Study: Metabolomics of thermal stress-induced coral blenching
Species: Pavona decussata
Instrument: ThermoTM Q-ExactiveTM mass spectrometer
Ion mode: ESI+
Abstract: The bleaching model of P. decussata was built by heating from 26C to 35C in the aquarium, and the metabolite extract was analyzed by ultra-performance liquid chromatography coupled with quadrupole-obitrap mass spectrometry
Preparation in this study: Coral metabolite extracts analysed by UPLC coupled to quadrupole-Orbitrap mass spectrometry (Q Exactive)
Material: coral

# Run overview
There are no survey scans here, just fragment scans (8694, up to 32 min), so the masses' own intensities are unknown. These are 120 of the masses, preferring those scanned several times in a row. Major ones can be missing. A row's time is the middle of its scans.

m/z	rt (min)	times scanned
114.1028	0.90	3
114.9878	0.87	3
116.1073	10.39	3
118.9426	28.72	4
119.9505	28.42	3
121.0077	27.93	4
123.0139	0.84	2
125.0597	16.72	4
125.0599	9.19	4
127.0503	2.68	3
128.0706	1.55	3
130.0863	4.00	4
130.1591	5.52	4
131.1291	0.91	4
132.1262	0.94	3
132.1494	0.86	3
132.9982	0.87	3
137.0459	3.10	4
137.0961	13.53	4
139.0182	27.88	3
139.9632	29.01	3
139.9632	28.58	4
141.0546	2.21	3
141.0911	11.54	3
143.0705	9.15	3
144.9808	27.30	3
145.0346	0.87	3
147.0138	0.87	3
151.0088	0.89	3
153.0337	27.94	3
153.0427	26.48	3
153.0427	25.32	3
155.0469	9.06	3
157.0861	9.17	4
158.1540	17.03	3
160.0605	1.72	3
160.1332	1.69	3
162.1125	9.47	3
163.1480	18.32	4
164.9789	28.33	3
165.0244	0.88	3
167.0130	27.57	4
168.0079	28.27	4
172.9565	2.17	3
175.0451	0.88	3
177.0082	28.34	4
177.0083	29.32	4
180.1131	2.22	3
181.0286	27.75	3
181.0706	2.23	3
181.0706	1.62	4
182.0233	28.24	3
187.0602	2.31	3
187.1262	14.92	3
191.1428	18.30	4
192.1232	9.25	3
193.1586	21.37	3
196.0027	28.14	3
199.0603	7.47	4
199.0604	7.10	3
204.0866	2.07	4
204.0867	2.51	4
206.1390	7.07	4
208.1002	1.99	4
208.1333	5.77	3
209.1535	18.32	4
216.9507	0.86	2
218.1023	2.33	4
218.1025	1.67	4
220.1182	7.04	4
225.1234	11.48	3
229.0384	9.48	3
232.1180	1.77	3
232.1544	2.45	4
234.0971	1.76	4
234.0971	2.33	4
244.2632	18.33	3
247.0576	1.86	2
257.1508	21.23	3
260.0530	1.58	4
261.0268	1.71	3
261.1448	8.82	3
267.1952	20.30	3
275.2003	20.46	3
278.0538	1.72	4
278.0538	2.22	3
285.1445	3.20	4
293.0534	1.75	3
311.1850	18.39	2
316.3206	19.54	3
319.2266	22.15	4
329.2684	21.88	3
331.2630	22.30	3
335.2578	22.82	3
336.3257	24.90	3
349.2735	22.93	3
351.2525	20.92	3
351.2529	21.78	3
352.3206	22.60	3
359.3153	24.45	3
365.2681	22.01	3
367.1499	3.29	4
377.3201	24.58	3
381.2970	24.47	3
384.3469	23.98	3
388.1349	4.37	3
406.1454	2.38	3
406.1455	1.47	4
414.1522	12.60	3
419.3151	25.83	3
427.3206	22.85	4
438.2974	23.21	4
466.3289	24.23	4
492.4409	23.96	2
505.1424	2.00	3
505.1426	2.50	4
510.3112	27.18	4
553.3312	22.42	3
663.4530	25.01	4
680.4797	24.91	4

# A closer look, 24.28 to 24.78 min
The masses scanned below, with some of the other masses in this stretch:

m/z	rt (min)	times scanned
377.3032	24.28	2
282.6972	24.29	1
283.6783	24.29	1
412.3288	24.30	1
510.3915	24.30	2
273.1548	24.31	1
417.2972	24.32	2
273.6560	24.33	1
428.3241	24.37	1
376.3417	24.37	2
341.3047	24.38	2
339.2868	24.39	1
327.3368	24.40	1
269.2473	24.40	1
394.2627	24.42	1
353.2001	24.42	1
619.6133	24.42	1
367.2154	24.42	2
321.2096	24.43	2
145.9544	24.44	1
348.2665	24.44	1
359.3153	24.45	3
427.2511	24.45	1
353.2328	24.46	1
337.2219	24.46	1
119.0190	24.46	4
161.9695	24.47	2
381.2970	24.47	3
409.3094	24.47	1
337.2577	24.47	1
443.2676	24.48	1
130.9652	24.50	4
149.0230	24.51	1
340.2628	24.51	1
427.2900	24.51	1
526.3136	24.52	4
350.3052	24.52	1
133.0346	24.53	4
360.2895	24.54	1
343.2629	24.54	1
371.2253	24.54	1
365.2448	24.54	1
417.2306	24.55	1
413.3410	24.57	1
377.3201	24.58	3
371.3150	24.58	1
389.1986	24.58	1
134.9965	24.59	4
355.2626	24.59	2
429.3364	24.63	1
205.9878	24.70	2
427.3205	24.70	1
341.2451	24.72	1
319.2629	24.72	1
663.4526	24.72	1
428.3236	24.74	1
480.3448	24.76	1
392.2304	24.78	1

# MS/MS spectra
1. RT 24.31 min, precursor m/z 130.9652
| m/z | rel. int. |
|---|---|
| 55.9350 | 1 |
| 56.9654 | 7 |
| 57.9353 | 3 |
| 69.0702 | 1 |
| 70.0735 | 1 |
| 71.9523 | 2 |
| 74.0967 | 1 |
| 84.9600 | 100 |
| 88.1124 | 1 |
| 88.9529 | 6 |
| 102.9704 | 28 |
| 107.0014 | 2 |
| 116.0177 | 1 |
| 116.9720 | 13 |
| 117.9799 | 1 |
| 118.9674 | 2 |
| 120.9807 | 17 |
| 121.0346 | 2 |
Likely inorganic or metal-containing ion. Estimated probability 0.80.

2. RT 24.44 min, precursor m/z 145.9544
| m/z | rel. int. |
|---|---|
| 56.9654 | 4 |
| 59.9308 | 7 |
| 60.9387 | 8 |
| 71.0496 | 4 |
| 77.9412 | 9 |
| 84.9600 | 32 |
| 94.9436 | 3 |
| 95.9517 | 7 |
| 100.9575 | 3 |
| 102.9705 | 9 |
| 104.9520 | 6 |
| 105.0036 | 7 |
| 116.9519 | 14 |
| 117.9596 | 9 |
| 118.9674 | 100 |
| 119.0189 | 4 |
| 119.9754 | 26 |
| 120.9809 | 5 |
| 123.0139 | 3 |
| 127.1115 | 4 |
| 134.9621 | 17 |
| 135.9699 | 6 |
Likely inorganic or metal-containing ion. Estimated probability 0.80.

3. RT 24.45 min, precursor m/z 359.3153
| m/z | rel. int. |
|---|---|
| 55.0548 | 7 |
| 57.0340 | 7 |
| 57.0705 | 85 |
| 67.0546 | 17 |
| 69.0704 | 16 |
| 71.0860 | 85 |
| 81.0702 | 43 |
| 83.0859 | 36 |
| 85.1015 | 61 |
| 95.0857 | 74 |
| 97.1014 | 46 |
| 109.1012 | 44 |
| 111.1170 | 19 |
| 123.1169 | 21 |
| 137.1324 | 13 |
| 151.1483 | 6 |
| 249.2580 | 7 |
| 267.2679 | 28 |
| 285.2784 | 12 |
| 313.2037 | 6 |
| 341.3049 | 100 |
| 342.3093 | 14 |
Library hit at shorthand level: MG 18:0 | C21H42O4 | [M+H]+. Compound class: monoacylglycerol.
Peak assignments:
- 341.3049 C21H41O3+
- 285.2784 C18H37O2+
- 267.2679 C18H35O+
- 249.2580 C18H33+
- 151.1483 C11H19+
- 137.1324 C10H17+
- 123.1169 C9H15+
- 111.1170 C8H15+
- 109.1012 C8H13+
- 97.1014 C7H13+
- 95.0857 C7H11+
- 85.1015 C6H13+
- 83.0859 C6H11+
- 81.0702 C6H9+
- 71.0860 C5H11+
- 69.0704 C5H9+
- 67.0546 C5H7+
- 57.0705 C4H9+
- 57.0340 C3H5O+
- 55.0548 C4H7+

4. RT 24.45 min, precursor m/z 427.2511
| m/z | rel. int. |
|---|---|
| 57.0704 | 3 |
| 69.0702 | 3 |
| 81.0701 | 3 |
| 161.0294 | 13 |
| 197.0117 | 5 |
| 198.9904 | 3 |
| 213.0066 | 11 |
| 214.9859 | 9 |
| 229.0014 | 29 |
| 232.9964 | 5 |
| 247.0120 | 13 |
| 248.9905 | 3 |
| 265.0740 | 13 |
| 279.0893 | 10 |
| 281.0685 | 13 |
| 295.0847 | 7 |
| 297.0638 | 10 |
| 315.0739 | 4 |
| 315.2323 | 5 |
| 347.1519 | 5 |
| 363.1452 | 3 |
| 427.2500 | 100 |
By mass alone: 81.0701 C6H9+, 69.0702 C5H9+, 57.0704 C4H9+.

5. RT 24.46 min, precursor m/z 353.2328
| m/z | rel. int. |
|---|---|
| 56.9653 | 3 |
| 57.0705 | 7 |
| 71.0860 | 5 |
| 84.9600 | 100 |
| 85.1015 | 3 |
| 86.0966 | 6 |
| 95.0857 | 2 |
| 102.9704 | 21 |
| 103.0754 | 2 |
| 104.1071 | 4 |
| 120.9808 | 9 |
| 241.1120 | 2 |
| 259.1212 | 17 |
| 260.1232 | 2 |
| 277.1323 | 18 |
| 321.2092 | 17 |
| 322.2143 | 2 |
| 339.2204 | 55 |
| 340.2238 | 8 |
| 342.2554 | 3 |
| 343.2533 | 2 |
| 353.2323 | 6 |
By mass alone: 86.0966 C5H12N+, 71.0860 C5H11+, 57.0705 C4H9+.

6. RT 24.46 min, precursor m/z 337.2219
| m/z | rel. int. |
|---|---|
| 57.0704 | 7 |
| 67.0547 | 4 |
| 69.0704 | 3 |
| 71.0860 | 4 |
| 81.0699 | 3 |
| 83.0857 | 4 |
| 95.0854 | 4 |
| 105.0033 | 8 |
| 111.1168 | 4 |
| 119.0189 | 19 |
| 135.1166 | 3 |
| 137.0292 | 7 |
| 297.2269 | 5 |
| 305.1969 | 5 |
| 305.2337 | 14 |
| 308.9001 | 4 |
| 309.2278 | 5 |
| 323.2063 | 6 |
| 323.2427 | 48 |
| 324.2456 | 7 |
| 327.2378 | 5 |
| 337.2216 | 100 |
Precursor loses CH4O to 305.1969. By mass alone: 135.1166 C10H15+, 111.1168 C8H15+, 95.0854 C7H11+, 83.0857 C6H11+, 81.0699 C6H9+, 71.0860 C5H11+, 69.0704 C5H9+, 67.0547 C5H7+, 57.0704 C4H9+.

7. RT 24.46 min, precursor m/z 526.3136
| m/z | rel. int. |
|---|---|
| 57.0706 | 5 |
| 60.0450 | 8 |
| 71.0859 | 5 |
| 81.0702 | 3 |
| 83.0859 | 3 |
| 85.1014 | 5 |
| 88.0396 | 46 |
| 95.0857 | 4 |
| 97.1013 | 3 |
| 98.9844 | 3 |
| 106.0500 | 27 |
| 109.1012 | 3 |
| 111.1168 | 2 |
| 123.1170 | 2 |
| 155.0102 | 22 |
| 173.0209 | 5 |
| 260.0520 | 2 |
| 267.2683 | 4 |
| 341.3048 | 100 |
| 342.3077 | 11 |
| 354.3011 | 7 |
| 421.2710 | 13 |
Tentative: LPS 18:0 (C24H48NO9P, [M+H]+). Class: lysophosphatidylserine.
Peak assignments:
- 421.2710 C21H42O6P+
- 354.3011 C21H40NO3+
- 341.3048 C21H41O3+
- 267.2683 C18H35O+
- 173.0209 C3H10O6P+
- 155.0102 C3H8O5P+
- 123.1170 C9H15+
- 111.1168 C8H15+
- 109.1012 C8H13+
- 106.0500 C3H8NO3+
- 98.9844 H4O4P+
- 97.1013 C7H13+
- 95.0857 C7H11+

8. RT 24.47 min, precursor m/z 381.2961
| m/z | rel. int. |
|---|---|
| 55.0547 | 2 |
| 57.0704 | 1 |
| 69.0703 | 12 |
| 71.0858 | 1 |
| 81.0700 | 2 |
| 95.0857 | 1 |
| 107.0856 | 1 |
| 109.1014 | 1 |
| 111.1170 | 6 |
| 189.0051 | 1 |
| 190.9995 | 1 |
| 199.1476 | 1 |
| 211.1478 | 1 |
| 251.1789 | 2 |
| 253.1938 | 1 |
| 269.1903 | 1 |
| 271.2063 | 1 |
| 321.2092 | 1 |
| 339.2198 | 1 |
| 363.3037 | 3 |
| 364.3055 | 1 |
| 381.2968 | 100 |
Comes out with scan 3, and the two masses fit one molecule, C21H42O4, as [M+H]+ there and [M+Na]+ here. The ion is then C21H42NaO4+.
Peak assignments:
- 381.2968 precursor
- 111.1170 C8H15+
- 109.1014 C8H13+
- 107.0856 C8H11+
- 95.0857 C7H11+
- 81.0700 C6H9+
- 71.0858 C5H11+
- 69.0703 C5H9+
- 57.0704 C4H9+
- 55.0547 C4H7+

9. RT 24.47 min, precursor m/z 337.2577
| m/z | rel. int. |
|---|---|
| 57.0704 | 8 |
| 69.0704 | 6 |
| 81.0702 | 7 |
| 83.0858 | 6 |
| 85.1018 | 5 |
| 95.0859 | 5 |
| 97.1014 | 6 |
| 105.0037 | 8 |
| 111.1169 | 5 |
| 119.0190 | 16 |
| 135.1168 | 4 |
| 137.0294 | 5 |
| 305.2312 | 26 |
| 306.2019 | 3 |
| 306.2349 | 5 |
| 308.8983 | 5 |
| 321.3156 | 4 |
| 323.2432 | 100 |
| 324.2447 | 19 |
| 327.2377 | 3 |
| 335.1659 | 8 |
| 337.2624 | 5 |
Precursor loses CH4O to 305.2312. By mass alone: 97.1014 C7H13+, 83.0858 C6H11+, 81.0702 C6H9+, 69.0704 C5H9+, 57.0704 C4H9+. Formula candidates: C17H37O6+ 0.17.

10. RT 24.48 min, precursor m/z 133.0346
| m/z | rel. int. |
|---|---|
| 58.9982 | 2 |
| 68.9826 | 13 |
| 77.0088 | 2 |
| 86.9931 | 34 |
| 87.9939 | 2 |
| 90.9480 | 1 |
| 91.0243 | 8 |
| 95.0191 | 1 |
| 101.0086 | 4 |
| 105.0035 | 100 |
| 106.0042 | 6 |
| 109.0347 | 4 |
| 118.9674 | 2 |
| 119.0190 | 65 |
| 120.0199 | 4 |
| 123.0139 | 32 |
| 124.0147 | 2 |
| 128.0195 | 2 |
Likely magnesium adduct ion: MgC3H9O4+. Estimated probability 0.97.

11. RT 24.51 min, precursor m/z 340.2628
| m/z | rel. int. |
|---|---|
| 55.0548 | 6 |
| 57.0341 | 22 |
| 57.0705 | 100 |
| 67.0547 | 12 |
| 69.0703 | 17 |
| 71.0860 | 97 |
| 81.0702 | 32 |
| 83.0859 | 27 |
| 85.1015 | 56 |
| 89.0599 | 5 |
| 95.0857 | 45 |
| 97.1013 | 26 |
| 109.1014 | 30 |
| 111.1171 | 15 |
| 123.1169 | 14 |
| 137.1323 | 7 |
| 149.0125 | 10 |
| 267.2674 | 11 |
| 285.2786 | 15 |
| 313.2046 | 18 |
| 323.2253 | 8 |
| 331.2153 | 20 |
Formula candidates: C23H34NO+ 0.78. If right, neutral C23H33NO, [M+H]+. Assuming C23H34NO+: fragment formulas: 137.1323 C10H17+, 123.1169 C9H15+, 111.1171 C8H15+, 109.1014 C8H13+, 97.1013 C7H13+, 95.0857 C7H11+, 85.1015 C6H13+, 83.0859 C6H11+, 81.0702 C6H9+, 71.0860 C5H11+, 69.0703 C5H9+, 67.0547 C5H7+, 57.0705 C4H9+, 57.0341 C3H5O+, 55.0548 C4H7+.

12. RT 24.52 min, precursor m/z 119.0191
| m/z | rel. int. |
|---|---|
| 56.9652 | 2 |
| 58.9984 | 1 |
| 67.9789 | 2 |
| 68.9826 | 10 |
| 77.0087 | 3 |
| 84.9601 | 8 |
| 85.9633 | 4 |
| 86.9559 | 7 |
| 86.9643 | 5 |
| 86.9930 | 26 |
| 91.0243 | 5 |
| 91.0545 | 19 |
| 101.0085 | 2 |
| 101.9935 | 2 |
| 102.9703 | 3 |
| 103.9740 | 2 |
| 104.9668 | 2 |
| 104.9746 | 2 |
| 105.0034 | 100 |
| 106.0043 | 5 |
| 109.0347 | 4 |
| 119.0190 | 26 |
Likely magnesium adduct ion: MgC2H7O4+. Estimated probability 0.97.

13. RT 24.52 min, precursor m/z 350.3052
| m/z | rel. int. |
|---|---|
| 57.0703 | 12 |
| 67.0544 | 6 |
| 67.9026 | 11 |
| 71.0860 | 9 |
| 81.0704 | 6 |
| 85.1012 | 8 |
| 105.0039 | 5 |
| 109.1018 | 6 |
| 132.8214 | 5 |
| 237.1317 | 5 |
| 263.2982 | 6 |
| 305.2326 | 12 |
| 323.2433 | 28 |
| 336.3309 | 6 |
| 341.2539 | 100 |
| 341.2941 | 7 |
Best ion formula, uncertain: C22H40NO2+. Some main peaks are unassigned, so the spectrum may be mixed.

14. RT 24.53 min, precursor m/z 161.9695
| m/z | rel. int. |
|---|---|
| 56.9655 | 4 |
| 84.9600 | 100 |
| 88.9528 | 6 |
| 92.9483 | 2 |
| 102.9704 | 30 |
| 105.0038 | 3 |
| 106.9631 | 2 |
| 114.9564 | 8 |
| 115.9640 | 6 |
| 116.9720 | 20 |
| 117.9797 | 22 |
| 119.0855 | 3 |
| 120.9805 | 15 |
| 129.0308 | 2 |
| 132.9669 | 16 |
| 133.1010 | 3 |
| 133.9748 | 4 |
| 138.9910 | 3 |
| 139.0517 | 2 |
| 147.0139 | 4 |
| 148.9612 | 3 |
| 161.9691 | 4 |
Likely inorganic or metal-containing ion. Estimated probability 0.80.

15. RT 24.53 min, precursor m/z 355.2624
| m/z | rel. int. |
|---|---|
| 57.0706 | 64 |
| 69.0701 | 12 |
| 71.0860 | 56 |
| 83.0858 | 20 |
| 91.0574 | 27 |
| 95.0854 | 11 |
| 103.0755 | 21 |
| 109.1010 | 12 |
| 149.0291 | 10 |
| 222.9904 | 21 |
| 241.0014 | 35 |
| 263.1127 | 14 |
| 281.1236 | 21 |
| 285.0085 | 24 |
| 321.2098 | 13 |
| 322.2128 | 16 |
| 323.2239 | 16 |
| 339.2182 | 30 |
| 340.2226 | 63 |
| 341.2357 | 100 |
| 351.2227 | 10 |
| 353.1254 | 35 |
Best ion formula, uncertain: C24H35O2+. This spectrum alone may not be enough to confirm it.

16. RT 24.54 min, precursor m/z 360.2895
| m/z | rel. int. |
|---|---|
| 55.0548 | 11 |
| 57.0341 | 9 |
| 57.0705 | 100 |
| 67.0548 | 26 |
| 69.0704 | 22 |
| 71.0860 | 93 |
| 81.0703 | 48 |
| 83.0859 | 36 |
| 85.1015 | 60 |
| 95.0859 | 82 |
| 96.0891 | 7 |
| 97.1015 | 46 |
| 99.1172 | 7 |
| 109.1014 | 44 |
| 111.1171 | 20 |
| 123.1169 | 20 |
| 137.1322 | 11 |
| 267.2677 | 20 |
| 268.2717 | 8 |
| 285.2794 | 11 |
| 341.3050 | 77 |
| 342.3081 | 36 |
Best ion formula, uncertain: C23H38NO2+. Estimated probability 0.54.
Peak assignments:
- 267.2677 C18H35O+
- 137.1322 C10H17+
- 123.1169 C9H15+
- 111.1171 C8H15+
- 109.1014 C8H13+
- 99.1172 C7H15+
- 97.1015 C7H13+
- 95.0859 C7H11+
- 85.1015 C6H13+
- 83.0859 C6H11+
- 81.0703 C6H9+
- 71.0860 C5H11+
- 69.0704 C5H9+
- 67.0548 C5H7+
- 57.0705 C4H9+
- 57.0341 C3H5O+
- 55.0548 C4H7+

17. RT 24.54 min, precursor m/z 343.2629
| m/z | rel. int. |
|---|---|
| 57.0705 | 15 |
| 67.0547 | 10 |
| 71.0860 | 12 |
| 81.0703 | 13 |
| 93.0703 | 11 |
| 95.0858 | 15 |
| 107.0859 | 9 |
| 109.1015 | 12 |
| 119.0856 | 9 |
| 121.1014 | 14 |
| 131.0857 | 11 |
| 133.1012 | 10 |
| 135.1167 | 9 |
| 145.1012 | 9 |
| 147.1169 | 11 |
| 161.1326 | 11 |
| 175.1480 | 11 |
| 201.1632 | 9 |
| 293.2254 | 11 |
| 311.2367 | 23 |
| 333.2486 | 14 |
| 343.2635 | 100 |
Best ion formula, uncertain: C23H35O2+. Estimated probability 0.53.
Peak assignments:
- 343.2635 precursor
- 311.2367 C22H31O+
- 201.1632 C15H21+
- 175.1480 C13H19+
- 161.1326 C12H17+
- 147.1169 C11H15+
- 145.1012 C11H13+
- 135.1167 C10H15+
- 133.1012 C10H13+
- 131.0857 C10H11+
- 121.1014 C9H13+
- 119.0856 C9H11+
- 109.1015 C8H13+
- 107.0859 C8H11+
- 95.0858 C7H11+
- 93.0703 C7H9+
- 81.0703 C6H9+
- 71.0860 C5H11+
- 67.0547 C5H7+
- 57.0705 C4H9+

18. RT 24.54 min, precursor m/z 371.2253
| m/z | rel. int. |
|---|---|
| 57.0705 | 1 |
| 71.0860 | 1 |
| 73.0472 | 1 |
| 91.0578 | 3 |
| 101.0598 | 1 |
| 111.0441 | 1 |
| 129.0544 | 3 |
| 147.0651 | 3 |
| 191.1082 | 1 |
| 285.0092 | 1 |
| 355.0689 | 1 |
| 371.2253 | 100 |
Likely magnesium adduct ion: MgC16H36O6Na+. Estimated probability 0.95.

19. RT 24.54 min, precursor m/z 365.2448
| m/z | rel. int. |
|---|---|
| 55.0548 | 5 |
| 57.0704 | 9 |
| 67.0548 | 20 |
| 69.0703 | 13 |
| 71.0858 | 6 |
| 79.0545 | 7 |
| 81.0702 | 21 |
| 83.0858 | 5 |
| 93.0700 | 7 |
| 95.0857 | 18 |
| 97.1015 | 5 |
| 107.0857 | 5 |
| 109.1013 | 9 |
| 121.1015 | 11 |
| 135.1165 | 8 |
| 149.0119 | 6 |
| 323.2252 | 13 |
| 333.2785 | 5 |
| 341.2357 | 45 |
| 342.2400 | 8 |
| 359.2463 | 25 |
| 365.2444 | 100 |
Composition C23H34NaO2+; not identified further. Another ion of the same compound would help confirm this. Estimated probability 0.96.
Peak assignments:
- 365.2444 precursor
- 135.1165 C10H15+
- 121.1015 C9H13+
- 109.1013 C8H13+
- 107.0857 C8H11+
- 97.1015 C7H13+
- 95.0857 C7H11+
- 93.0700 C7H9+
- 83.0858 C6H11+
- 81.0702 C6H9+
- 79.0545 C6H7+
- 71.0858 C5H11+
- 69.0703 C5H9+
- 67.0548 C5H7+
- 57.0704 C4H9+
- 55.0548 C4H7+

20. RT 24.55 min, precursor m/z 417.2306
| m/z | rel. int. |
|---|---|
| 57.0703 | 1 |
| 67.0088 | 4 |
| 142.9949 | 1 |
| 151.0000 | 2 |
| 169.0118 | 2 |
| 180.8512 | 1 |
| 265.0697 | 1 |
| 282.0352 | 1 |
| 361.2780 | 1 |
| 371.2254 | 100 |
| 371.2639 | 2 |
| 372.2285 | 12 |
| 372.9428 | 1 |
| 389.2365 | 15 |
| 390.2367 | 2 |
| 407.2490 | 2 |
Precursor loses CO to 389.2365, CH2O2 to 371.2254. Formula candidates: C21H37O6S+ 0.36.

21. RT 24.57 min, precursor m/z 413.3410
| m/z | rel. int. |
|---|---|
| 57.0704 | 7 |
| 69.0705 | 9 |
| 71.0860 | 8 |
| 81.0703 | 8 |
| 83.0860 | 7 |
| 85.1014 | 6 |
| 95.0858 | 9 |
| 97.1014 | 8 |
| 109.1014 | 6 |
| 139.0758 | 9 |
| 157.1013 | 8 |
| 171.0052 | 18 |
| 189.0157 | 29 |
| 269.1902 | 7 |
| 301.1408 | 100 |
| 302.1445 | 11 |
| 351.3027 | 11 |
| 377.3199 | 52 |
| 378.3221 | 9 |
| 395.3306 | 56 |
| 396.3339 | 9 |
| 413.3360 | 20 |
Best ion formula, uncertain: C28H45O2+. A better scan would help confirm this.

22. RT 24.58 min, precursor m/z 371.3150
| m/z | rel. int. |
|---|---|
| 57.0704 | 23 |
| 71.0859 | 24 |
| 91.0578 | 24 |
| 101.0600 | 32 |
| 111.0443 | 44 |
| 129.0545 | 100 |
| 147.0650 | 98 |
Di(2-ethylhexyl) adipate, C22H42O4, [M+H]+, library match (level 2). SMILES CCCCC(CC)COC(=O)CCCCC(=O)OCC(CC)CCCC. Belongs to Fatty Acyls.
Peak assignments:
- 147.0650 C6H11O4+
- 129.0545 C6H9O3+
- 111.0443 C6H7O2+
- 101.0600 C5H9O2+
- 71.0859 C5H11+
- 57.0704 C4H9+ (piece *CCCC)

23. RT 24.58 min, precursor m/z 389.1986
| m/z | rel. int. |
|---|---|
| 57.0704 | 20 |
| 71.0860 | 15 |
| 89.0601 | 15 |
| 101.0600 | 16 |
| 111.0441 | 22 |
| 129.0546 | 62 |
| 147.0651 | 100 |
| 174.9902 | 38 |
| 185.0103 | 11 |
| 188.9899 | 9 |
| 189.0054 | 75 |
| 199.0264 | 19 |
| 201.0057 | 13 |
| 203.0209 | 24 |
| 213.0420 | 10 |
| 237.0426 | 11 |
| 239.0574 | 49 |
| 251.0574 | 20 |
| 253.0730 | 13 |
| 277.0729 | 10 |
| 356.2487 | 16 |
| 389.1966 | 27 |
By mass alone: 129.0546 C6H9O3+, 111.0441 C6H7O2+, 101.0600 C5H9O2+, 89.0601 C4H9O2+, 71.0860 C5H11+, 57.0704 C4H9+.

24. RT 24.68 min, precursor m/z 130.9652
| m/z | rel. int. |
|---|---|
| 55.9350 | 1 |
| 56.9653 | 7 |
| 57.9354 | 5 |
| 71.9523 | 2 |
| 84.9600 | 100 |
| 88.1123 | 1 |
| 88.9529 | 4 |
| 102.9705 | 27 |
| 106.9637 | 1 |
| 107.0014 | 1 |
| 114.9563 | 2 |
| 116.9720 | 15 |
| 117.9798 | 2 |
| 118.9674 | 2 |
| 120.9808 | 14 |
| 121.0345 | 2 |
Likely inorganic or metal-containing ion. Estimated probability 0.80.

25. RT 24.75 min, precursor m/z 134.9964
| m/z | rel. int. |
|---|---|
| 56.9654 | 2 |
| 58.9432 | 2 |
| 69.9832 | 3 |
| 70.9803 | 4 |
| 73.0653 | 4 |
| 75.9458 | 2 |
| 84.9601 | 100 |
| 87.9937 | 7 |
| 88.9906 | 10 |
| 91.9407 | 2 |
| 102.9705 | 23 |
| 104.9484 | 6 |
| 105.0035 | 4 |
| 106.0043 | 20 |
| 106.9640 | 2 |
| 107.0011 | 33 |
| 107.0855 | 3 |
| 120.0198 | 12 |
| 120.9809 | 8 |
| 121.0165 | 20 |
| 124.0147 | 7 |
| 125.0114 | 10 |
Likely calcium adduct ion: CaC2H7O4+. Estimated probability 0.91.

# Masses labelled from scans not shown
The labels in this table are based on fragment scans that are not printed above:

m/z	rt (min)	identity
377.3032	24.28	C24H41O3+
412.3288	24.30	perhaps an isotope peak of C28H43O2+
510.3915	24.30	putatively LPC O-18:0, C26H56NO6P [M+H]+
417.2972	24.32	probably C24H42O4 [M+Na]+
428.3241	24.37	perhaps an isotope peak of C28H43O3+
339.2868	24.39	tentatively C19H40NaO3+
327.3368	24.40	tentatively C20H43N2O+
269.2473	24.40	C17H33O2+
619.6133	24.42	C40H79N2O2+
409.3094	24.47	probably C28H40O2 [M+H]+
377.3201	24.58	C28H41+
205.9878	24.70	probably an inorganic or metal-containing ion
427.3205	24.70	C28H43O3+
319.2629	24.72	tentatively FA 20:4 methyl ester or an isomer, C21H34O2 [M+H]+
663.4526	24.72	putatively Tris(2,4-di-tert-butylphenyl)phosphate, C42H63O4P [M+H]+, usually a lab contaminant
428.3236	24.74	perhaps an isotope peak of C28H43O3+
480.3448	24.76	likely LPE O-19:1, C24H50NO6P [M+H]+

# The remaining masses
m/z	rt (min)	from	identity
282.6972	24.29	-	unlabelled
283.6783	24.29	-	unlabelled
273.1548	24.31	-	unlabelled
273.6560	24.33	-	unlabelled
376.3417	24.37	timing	probably [M+NH4]+ of the molecule that gives 359.3153 (putatively MG 18:0)
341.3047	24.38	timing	probably [M+H-H2O]+ of the molecule that gives 359.3153 (putatively MG 18:0)
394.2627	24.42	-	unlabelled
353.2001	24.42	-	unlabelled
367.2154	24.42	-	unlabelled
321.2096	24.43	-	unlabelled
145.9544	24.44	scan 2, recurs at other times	probably an inorganic or metal-containing ion (perhaps background, or a peak's tail)
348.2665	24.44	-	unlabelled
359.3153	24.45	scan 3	putatively MG 18:0, C21H42O4 [M+H]+
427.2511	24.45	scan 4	unlabelled
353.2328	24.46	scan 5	unlabelled
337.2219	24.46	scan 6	unlabelled
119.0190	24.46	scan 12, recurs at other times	probably a magnesium adduct ion (perhaps background, or a peak's tail)
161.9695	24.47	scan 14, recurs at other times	probably an inorganic or metal-containing ion (perhaps background, or a peak's tail)
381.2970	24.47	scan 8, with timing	probably [M+Na]+ of the molecule that gives 359.3153 (putatively MG 18:0)
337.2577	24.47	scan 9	unlabelled
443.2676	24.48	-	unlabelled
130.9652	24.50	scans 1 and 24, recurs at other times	probably an inorganic or metal-containing ion (perhaps background, or a peak's tail)
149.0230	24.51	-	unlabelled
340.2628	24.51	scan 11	unlabelled
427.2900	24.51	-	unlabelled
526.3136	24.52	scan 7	tentatively LPS 18:0 or an isomer, C24H48NO9P [M+H]+
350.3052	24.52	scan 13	tentatively C22H40NO2+ (the spectrum may be mixed)
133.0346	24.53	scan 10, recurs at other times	probably a magnesium adduct ion (perhaps background, or a peak's tail)
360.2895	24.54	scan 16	tentatively C23H38NO2+
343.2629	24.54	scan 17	tentatively C23H35O2+
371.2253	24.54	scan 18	probably a magnesium adduct ion
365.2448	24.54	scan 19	probably C23H34NaO2+
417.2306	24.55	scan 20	unlabelled
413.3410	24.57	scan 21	tentatively C28H45O2+
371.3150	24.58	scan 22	putatively Di(2-ethylhexyl) adipate, C22H42O4 [M+H]+, usually a lab contaminant
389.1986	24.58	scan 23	unlabelled
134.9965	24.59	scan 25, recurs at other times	probably a calcium adduct ion (perhaps background, or a peak's tail)
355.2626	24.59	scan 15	tentatively C24H35O2+
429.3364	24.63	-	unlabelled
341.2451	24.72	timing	probably [M+Na]+ of the molecule that gives 319.2629 (tentatively FA 20:4 methyl ester or an isomer)
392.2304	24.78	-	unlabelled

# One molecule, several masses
- At 24.45 min, 4 masses probably come from one molecule, putatively MG 18:0 (C21H42O4): 359.3153 [M+H]+, 381.2970 [M+Na]+, 376.3417 [M+NH4]+ and 341.3047 [M+H-H2O]+.
- At 24.72 min, 2 masses probably come from one molecule, tentatively FA 20:4 methyl ester or an isomer (C21H34O2): 319.2629 [M+H]+ and 341.2451 [M+Na]+.